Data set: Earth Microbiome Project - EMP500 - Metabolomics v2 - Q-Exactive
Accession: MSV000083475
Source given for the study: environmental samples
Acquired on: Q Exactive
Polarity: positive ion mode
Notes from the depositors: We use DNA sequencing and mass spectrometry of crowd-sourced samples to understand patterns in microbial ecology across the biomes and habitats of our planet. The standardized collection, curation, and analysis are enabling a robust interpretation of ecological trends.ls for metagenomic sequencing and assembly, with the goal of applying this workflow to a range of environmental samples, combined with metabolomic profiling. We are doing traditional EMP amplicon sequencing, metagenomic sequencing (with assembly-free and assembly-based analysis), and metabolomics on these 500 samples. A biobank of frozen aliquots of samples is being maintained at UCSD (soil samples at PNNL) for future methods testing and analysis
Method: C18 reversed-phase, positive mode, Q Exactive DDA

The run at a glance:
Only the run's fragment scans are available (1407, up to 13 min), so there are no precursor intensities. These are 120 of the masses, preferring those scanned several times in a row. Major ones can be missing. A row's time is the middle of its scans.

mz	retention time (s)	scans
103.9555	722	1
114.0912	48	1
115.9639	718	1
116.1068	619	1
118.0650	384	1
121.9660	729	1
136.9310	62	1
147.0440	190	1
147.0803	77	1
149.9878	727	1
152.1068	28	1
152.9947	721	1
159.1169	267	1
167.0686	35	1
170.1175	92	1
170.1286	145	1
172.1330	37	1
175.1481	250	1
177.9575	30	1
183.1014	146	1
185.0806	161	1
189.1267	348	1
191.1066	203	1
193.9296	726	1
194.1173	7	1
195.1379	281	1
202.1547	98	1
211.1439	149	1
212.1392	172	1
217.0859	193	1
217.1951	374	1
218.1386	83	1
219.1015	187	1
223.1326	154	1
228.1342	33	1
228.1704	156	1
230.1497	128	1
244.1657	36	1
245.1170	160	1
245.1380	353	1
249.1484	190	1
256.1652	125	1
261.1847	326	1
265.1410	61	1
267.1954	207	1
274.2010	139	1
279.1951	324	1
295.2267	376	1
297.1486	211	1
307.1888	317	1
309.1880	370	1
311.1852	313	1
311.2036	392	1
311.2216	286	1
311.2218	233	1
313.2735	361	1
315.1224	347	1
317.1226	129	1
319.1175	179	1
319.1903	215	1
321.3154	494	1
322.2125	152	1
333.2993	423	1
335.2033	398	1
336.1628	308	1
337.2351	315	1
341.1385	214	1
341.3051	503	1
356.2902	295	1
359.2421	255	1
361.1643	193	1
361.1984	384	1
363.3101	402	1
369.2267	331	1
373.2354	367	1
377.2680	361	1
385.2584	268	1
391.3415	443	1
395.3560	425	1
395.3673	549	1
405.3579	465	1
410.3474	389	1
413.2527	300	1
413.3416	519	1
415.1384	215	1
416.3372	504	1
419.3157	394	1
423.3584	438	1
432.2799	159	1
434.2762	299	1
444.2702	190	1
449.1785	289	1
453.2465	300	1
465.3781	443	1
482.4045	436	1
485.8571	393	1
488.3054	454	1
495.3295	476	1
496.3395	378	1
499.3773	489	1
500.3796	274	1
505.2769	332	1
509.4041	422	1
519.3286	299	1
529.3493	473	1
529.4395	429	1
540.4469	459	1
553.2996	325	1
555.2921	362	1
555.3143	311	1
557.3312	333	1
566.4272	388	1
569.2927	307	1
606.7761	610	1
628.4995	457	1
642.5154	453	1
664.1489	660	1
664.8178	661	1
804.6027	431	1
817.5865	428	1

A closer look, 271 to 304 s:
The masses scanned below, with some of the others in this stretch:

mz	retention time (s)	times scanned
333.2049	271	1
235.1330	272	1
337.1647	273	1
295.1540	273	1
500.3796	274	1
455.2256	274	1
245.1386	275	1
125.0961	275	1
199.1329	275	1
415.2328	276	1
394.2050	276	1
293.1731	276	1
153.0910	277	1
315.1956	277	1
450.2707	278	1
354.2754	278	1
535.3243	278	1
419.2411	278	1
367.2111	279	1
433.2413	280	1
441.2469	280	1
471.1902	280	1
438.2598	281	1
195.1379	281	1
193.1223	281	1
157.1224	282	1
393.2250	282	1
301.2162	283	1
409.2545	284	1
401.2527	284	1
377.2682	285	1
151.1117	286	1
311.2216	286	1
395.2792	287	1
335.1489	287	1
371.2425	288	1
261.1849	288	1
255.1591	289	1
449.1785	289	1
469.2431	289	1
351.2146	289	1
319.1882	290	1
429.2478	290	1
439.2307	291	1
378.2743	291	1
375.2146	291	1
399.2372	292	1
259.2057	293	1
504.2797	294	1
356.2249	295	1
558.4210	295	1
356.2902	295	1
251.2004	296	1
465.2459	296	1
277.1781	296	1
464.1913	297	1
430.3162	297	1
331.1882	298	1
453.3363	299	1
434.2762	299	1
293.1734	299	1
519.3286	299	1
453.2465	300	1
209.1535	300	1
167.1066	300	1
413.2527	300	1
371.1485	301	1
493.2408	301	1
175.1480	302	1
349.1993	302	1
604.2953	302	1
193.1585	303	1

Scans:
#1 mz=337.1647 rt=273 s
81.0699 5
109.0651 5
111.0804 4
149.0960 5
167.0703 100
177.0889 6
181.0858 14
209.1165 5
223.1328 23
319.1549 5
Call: Ion formula probably C18H25O6+.
Fragment ions: 81.0699 C6H9+; 109.0651 C7H9O+; 111.0804 C7H11O+; 149.0960 C10H13O+; 167.0703 C9H11O3+; 181.0858 C10H13O3+; 209.1165 C12H17O3+; 223.1328 C13H19O3+; 319.1549 C18H23O5+ (H2O lost)

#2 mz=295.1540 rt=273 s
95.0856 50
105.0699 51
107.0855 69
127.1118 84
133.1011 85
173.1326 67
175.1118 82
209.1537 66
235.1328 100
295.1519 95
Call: Losses from the precursor: C2H4O2 to 235.1328, C3H2O3 to 209.1537, C6H10O5 to 133.1011. Tentative formulas, best first: C16H23O5+, score 0.85. Top candidate: [M+H]+ of C16H22O5. Assuming C16H23O5+: peaks explained: 235.1328 C14H19O3+, 209.1537 C13H21O2+, 175.1118 C12H15O+, 173.1326 C13H17+, 133.1011 C10H13+, 127.1118 C8H15O+, 107.0855 C8H11+, 105.0699 C8H9+, 95.0856 C7H11+. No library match.

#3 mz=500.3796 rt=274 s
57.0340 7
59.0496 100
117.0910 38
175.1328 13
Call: Likely PPG (8), CC(O)COC(C)COC(C)COC(C)COC(C)COC(C)COC(C)COC(C)CO (C24H50O9, [M+NH4]+).
Fragment ions: 57.0340 C3H5O+; 59.0496 C3H7O+; 117.0910 C6H13O2+; 175.1328 C9H19O3+
Possible structures for C24H50O9 [M+NH4]+ (probability): PPG (8), CC(O)COC(C)COC(C)COC(C)COC(C)COC(C)COC(C)COC(C)CO 72%; CC(O)COC(C)COC(C)COC(C)COCC(C)OCC(C)OCC(C)OCC(C)O 6%; not listed 22%

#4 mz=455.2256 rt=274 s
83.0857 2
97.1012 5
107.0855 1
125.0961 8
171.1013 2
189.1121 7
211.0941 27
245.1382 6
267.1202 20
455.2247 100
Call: Ion formula probably C21H36NaO9+.
Fragment ions: 83.0857 C6H11+; 97.1012 C7H13+; 107.0855 C8H11+; 125.0961 C8H13O+; 171.1013 C9H15O3+; 189.1121 C9H17O4+; 211.0941 C9H16NaO4+; 245.1382 C12H21O5+; 267.1202 C12H20NaO5+; 455.2247 precursor

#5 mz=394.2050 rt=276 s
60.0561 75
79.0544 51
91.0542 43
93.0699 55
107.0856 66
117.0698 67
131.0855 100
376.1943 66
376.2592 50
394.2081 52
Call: Losses from the precursor: H2O to 376.1943. Low-mass fragments fit 131.0855 C10H11+, 117.0698 C9H9+, 107.0856 C8H11+, 93.0699 C7H9+, 91.0542 C7H7+, 79.0544 C6H7+. No confident formula. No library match.

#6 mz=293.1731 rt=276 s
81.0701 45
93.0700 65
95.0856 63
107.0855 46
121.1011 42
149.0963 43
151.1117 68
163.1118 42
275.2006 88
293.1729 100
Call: Ion formula probably C15H26NaO4+. Another ion of the same compound would help confirm this.
Fragment ions: 81.0701 C6H9+; 93.0700 C7H9+; 95.0856 C7H11+; 107.0855 C8H11+; 121.1011 C9H13+; 149.0963 C10H13O+; 151.1117 C10H15O+; 163.1118 C11H15O+; 293.1729 precursor

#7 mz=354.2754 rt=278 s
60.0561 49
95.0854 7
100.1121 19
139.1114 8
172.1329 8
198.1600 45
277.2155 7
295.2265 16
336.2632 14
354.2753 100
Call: Ion C19H36N3O3+, likely [M+H]+ of C19H35N3O3; structure open.
Fragment ions: 95.0854 C7H11+; 100.1121 C6H14N+; 139.1114 C9H15O+; 172.1329 C9H18NO2+; 198.1600 C10H20N3O+; 277.2155 C18H29O2+ (CH7N3O lost); 295.2265 C18H31O3+ (CH5N3 lost); 336.2632 C19H34N3O2+ (H2O lost); 354.2753 precursor

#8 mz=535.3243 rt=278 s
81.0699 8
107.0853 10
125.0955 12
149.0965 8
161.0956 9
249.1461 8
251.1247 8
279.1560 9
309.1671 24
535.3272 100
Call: Low-mass fragments fit 149.0965 C10H13O+, 107.0853 C8H11+, 81.0699 C6H9+. Tentative formulas, best first: C28H48NaO8+, score 0.33. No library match.

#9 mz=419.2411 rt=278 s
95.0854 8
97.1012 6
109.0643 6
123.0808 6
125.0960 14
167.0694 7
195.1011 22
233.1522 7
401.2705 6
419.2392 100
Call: Low-mass fragments fit 125.0960 C8H13O+, 123.0808 C8H11O+, 97.1012 C7H13+, 95.0854 C7H11+. No confident formula. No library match.

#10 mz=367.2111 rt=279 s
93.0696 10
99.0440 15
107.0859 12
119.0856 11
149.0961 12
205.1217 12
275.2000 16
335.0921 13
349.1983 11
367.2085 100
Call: Low-mass fragments fit 149.0961 C10H13O+, 119.0856 C9H11+, 107.0859 C8H11+, 99.0440 C5H7O2+, 93.0696 C7H9+. No confident formula. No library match.

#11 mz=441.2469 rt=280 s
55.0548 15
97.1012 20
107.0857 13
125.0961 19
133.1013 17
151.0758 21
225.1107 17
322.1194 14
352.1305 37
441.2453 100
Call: Low-mass fragments fit 151.0758 C9H11O2+, 133.1013 C10H13+, 125.0961 C8H13O+, 107.0857 C8H11+, 97.1012 C7H13+. No confident formula. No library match.

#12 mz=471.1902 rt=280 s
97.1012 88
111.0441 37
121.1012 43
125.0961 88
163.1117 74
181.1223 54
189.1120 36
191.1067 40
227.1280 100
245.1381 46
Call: Low-mass fragments fit 163.1117 C11H15O+, 125.0961 C8H13O+, 121.1012 C9H13+, 111.0441 C6H7O2+, 97.1012 C7H13+. Tentative formulas, best first: C20H31N4O7S+, score 0.30. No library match.

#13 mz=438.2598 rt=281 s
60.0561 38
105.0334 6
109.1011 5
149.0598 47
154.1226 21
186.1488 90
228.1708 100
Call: Ion formula probably C22H36N3O6+.
Fragment ions: 105.0334 C7H5O+; 109.1011 C8H13+; 149.0598 C9H9O2+; 154.1226 C9H16NO+; 186.1488 C10H20NO2+; 228.1708 C11H22N3O2+

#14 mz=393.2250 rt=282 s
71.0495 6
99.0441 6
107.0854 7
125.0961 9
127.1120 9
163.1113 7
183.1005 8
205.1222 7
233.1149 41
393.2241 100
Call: Ion C20H34NaO6+, likely [M+Na]+ of C20H34O6; structure open.
Fragment ions: 71.0495 C4H7O+; 99.0441 C5H7O2+; 107.0854 C8H11+; 125.0961 C8H13O+; 127.1120 C8H15O+; 163.1113 C11H15O+; 205.1222 C13H17O2+; 233.1149 C12H18NaO3+; 393.2241 precursor

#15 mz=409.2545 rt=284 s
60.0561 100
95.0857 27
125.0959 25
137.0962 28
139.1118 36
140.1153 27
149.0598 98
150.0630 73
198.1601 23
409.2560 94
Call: Low-mass fragments fit 139.1118 C9H15O+, 137.0962 C9H13O+, 125.0959 C8H13O+, 95.0857 C7H11+. No confident formula. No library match.

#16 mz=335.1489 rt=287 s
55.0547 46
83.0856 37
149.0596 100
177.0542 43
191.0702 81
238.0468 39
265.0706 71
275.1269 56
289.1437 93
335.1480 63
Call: Ion formula C18H23O6+; adduct and structure open.
Fragment ions: 55.0547 C4H7+; 83.0856 C6H11+; 149.0596 C9H9O2+; 177.0542 C10H9O3+; 191.0702 C11H11O3+; 238.0468 C11H10O6+•; 265.0706 C13H13O6+ (C5H10 lost); 275.1269 C16H19O4+ (C2H4O2 lost); 289.1437 C17H21O4+ (CH2O2 lost); 335.1480 precursor

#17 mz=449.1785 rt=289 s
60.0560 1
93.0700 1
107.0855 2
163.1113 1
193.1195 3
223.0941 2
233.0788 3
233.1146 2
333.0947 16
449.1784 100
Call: Ion formula probably C21H30NaO9+.
Fragment ions: 93.0700 C7H9+; 107.0855 C8H11+; 163.1113 C11H15O+; 193.1195 C10H18NaO2+; 223.0941 C10H16NaO4+; 233.0788 C11H14NaO4+; 233.1146 C12H18NaO3+; 333.0947 C15H18NaO7+; 449.1784 precursor

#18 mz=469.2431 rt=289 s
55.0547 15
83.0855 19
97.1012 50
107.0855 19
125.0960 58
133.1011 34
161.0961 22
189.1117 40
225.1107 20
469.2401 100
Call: Low-mass fragments fit 133.1011 C10H13+, 125.0960 C8H13O+, 107.0855 C8H11+, 97.1012 C7H13+, 83.0855 C6H11+, 55.0547 C4H7+. Tentative formulas, best first: C25H33N4O5+, score 0.09. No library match.

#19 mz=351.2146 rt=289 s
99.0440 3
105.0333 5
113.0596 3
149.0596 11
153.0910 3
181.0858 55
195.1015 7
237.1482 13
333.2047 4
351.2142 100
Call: Ion formula probably C18H32NaO5+. Another ion of the same compound would help confirm this.
Fragment ions: 99.0440 C5H7O2+; 105.0333 C7H5O+; 113.0596 C6H9O2+; 149.0596 C9H9O2+; 153.0910 C9H13O2+; 181.0858 C10H13O3+; 195.1015 C11H15O3+; 237.1482 C14H21O3+; 333.2047 C18H30NaO4+ (H2O lost); 351.2142 precursor

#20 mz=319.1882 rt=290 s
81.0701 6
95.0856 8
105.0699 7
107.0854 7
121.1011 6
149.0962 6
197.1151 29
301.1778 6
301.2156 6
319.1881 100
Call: Ion formula probably C17H28NaO4+. Another ion of the same compound would help confirm this.
Fragment ions: 81.0701 C6H9+; 95.0856 C7H11+; 105.0699 C8H9+; 107.0854 C8H11+; 121.1011 C9H13+; 149.0962 C10H13O+; 197.1151 C9H18NaO3+; 301.1778 C17H26NaO3+ (H2O lost); 319.1881 precursor

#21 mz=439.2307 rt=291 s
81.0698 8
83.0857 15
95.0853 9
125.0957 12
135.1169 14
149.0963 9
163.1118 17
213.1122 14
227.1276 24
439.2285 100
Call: Ion C21H36NaO8+, likely [M+Na]+ of C21H36O8; structure open. This scan alone may not settle the call.
Fragment ions: 81.0698 C6H9+; 83.0857 C6H11+; 95.0853 C7H11+; 125.0957 C8H13O+; 135.1169 C10H15+; 149.0963 C10H13O+; 163.1118 C11H15O+; 213.1122 C11H17O4+; 227.1276 C12H19O4+; 439.2285 precursor

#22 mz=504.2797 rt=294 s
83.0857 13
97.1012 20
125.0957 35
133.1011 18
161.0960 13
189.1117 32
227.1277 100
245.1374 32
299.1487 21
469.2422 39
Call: Losses from the precursor: H2O + NH3 to 469.2422. Tentative formulas, best first: C24H42NO10+, score 0.85. Top candidate: [M+NH4]+ of C24H38O10. Assuming C24H42NO10+: fragments: 469.2422 C24H37O9+, 299.1487 C15H23O6+, 245.1374 C12H21O5+, 227.1277 C12H19O4+, 189.1117 C9H17O4+, 161.0960 C11H13O+, 133.1011 C10H13+, 125.0957 C8H13O+, 97.1012 C7H13+, 83.0857 C6H11+. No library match.

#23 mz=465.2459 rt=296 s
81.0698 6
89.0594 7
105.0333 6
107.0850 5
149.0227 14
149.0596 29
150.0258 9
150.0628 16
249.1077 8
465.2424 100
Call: Low-mass fragments fit 107.0850 C8H11+, 89.0594 C4H9O2+, 81.0698 C6H9+. No confident formula. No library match.

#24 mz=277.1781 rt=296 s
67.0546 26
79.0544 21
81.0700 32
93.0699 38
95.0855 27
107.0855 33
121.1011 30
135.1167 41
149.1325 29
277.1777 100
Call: Low-mass fragments fit 149.1325 C11H17+, 135.1167 C10H15+, 121.1011 C9H13+, 107.0855 C8H11+, 95.0855 C7H11+, 93.0699 C7H9+, 81.0700 C6H9+, 79.0544 C6H7+, 67.0546 C5H7+. No confident formula. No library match.

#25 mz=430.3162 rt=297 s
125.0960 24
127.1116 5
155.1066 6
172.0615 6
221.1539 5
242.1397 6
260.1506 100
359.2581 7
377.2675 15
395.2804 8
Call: Ion C23H44NO6+, likely [M+NH4]+ of C23H40O6; structure open.

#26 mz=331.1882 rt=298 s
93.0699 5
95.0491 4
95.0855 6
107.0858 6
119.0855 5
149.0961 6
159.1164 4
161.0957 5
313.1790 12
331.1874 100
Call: Ion formula C18H28NaO4+; adduct and structure open. Another ion of the same compound would help confirm this.
Fragment ions: 93.0699 C7H9+; 95.0491 C6H7O+; 95.0855 C7H11+; 107.0858 C8H11+; 119.0855 C9H11+; 149.0961 C10H13O+; 159.1164 C12H15+; 161.0957 C11H13O+; 331.1874 precursor

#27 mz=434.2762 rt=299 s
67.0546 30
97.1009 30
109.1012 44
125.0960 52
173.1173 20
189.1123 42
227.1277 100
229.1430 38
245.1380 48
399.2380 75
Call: Ion C21H40NO8+, likely [M+NH4]+ of C21H36O8; structure open.
Fragment ions: 67.0546 C5H7+; 97.1009 C7H13+; 109.1012 C8H13+; 125.0960 C8H13O+; 173.1173 C9H17O3+; 189.1123 C9H17O4+; 227.1277 C12H19O4+; 229.1430 C12H21O4+; 245.1380 C12H21O5+; 399.2380 C21H35O7+ (H2O + NH3 lost)

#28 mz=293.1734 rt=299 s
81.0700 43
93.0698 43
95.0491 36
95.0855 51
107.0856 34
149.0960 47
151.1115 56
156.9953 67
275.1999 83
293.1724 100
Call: Low-mass fragments fit 151.1115 C10H15O+, 149.0960 C10H13O+, 107.0856 C8H11+, 95.0855 C7H11+, 95.0491 C6H7O+, 93.0698 C7H9+, 81.0700 C6H9+. No confident formula. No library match.

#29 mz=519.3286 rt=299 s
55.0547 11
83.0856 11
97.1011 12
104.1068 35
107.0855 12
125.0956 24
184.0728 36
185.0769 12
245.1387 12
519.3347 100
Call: Low-mass fragments fit 125.0956 C8H13O+, 107.0855 C8H11+, 104.1068 C5H14NO+, 97.1011 C7H13+, 83.0856 C6H11+, 55.0547 C4H7+. No confident formula. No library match.

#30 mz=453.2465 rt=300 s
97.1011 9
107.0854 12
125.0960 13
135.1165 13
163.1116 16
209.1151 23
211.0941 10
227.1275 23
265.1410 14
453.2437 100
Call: Possibly a dimer of the ion at 227.1275. Low-mass fragments fit 163.1116 C11H15O+, 135.1165 C10H15+, 125.0960 C8H13O+, 107.0854 C8H11+, 97.1011 C7H13+. Tentative formulas, best first: C22H38NaO8+, score 0.13. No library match.

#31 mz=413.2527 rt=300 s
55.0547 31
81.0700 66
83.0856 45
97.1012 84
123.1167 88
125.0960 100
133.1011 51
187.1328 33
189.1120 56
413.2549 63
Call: Ion formula probably C22H37O7+.
Fragment ions: 55.0547 C4H7+; 81.0700 C6H9+; 83.0856 C6H11+; 97.1012 C7H13+; 123.1167 C9H15+; 125.0960 C8H13O+; 133.1011 C10H13+; 187.1328 C10H19O3+; 189.1120 C9H17O4+; 413.2549 precursor

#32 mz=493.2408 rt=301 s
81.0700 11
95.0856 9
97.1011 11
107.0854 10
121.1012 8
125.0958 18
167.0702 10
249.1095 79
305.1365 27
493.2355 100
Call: Low-mass fragments fit 125.0958 C8H13O+, 121.1012 C9H13+, 107.0854 C8H11+, 97.1011 C7H13+, 95.0856 C7H11+, 81.0700 C6H9+. Tentative formulas, best first: C24H38NaO9+, score 0.33. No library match.

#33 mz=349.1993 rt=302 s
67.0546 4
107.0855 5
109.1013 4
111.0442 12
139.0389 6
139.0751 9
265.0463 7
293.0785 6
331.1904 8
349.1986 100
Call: Low-mass fragments fit 139.0389 C7H7O3+, 111.0442 C6H7O2+, 109.1013 C8H13+, 107.0855 C8H11+, 67.0546 C5H7+. No confident formula. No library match. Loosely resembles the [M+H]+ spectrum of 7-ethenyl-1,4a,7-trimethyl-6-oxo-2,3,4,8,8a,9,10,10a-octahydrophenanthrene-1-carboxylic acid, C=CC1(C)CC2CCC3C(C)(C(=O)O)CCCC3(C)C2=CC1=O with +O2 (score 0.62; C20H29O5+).

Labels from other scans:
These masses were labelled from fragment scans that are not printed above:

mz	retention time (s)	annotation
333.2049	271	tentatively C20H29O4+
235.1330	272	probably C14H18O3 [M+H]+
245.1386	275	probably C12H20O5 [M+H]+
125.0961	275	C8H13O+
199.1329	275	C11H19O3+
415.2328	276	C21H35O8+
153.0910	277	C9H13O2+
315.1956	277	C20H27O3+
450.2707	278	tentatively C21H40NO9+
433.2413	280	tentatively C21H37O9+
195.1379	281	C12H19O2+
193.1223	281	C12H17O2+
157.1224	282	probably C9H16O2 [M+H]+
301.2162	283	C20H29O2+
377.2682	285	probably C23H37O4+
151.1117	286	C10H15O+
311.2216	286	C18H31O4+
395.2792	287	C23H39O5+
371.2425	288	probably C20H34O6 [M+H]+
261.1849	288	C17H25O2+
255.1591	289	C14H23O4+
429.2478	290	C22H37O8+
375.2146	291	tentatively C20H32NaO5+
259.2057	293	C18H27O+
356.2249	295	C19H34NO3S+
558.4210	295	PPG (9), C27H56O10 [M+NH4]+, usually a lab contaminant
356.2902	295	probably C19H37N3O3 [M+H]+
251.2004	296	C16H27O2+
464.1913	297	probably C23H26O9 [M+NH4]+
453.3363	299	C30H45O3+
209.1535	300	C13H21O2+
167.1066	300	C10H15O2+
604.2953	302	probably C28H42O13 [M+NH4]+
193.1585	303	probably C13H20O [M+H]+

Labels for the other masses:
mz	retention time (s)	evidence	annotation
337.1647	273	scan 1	tentatively C18H25O6+
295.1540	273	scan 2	unassigned
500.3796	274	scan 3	likely PPG (8), C24H50O9 [M+NH4]+, usually a lab contaminant
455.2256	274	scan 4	tentatively C21H36NaO9+
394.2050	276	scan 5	unassigned
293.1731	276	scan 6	tentatively C15H26NaO4+
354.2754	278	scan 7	probably C19H35N3O3 [M+H]+
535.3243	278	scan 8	unassigned
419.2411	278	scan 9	unassigned
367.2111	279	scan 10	unassigned
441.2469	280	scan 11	unassigned
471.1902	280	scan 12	unassigned
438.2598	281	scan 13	tentatively C22H36N3O6+
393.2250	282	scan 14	probably C20H34O6 [M+Na]+
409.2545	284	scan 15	unassigned
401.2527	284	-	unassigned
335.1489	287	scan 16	C18H23O6+
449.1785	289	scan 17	tentatively C21H30NaO9+
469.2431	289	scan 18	unassigned
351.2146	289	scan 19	tentatively C18H32NaO5+
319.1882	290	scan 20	tentatively C17H28NaO4+
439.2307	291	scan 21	probably C21H36O8 [M+Na]+
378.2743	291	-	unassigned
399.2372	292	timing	probably [M+H-H2O]+ of the molecule that gives 439.2307 (C21H36O8)
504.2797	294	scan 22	unassigned
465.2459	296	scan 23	unassigned
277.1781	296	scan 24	unassigned
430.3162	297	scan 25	probably C23H40O6 [M+NH4]+
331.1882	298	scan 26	probably C18H28NaO4+
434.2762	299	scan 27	probably C21H36O8 [M+NH4]+
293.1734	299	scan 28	unassigned
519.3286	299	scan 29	unassigned
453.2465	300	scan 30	unassigned
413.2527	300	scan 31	tentatively C22H37O7+
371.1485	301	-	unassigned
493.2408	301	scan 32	unassigned
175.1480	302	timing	probably [M+H-H2O]+ of the molecule that gives 193.1585 (C13H20O)
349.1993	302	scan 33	unassigned

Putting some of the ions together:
- At 291 s, 2 masses probably come from one molecule, C21H36O8: 439.2307 [M+Na]+ and 399.2372 [M+H-H2O]+.
- At 303 s, 2 masses probably come from one molecule, C13H20O: 193.1585 [M+H]+ and 175.1480 [M+H-H2O]+.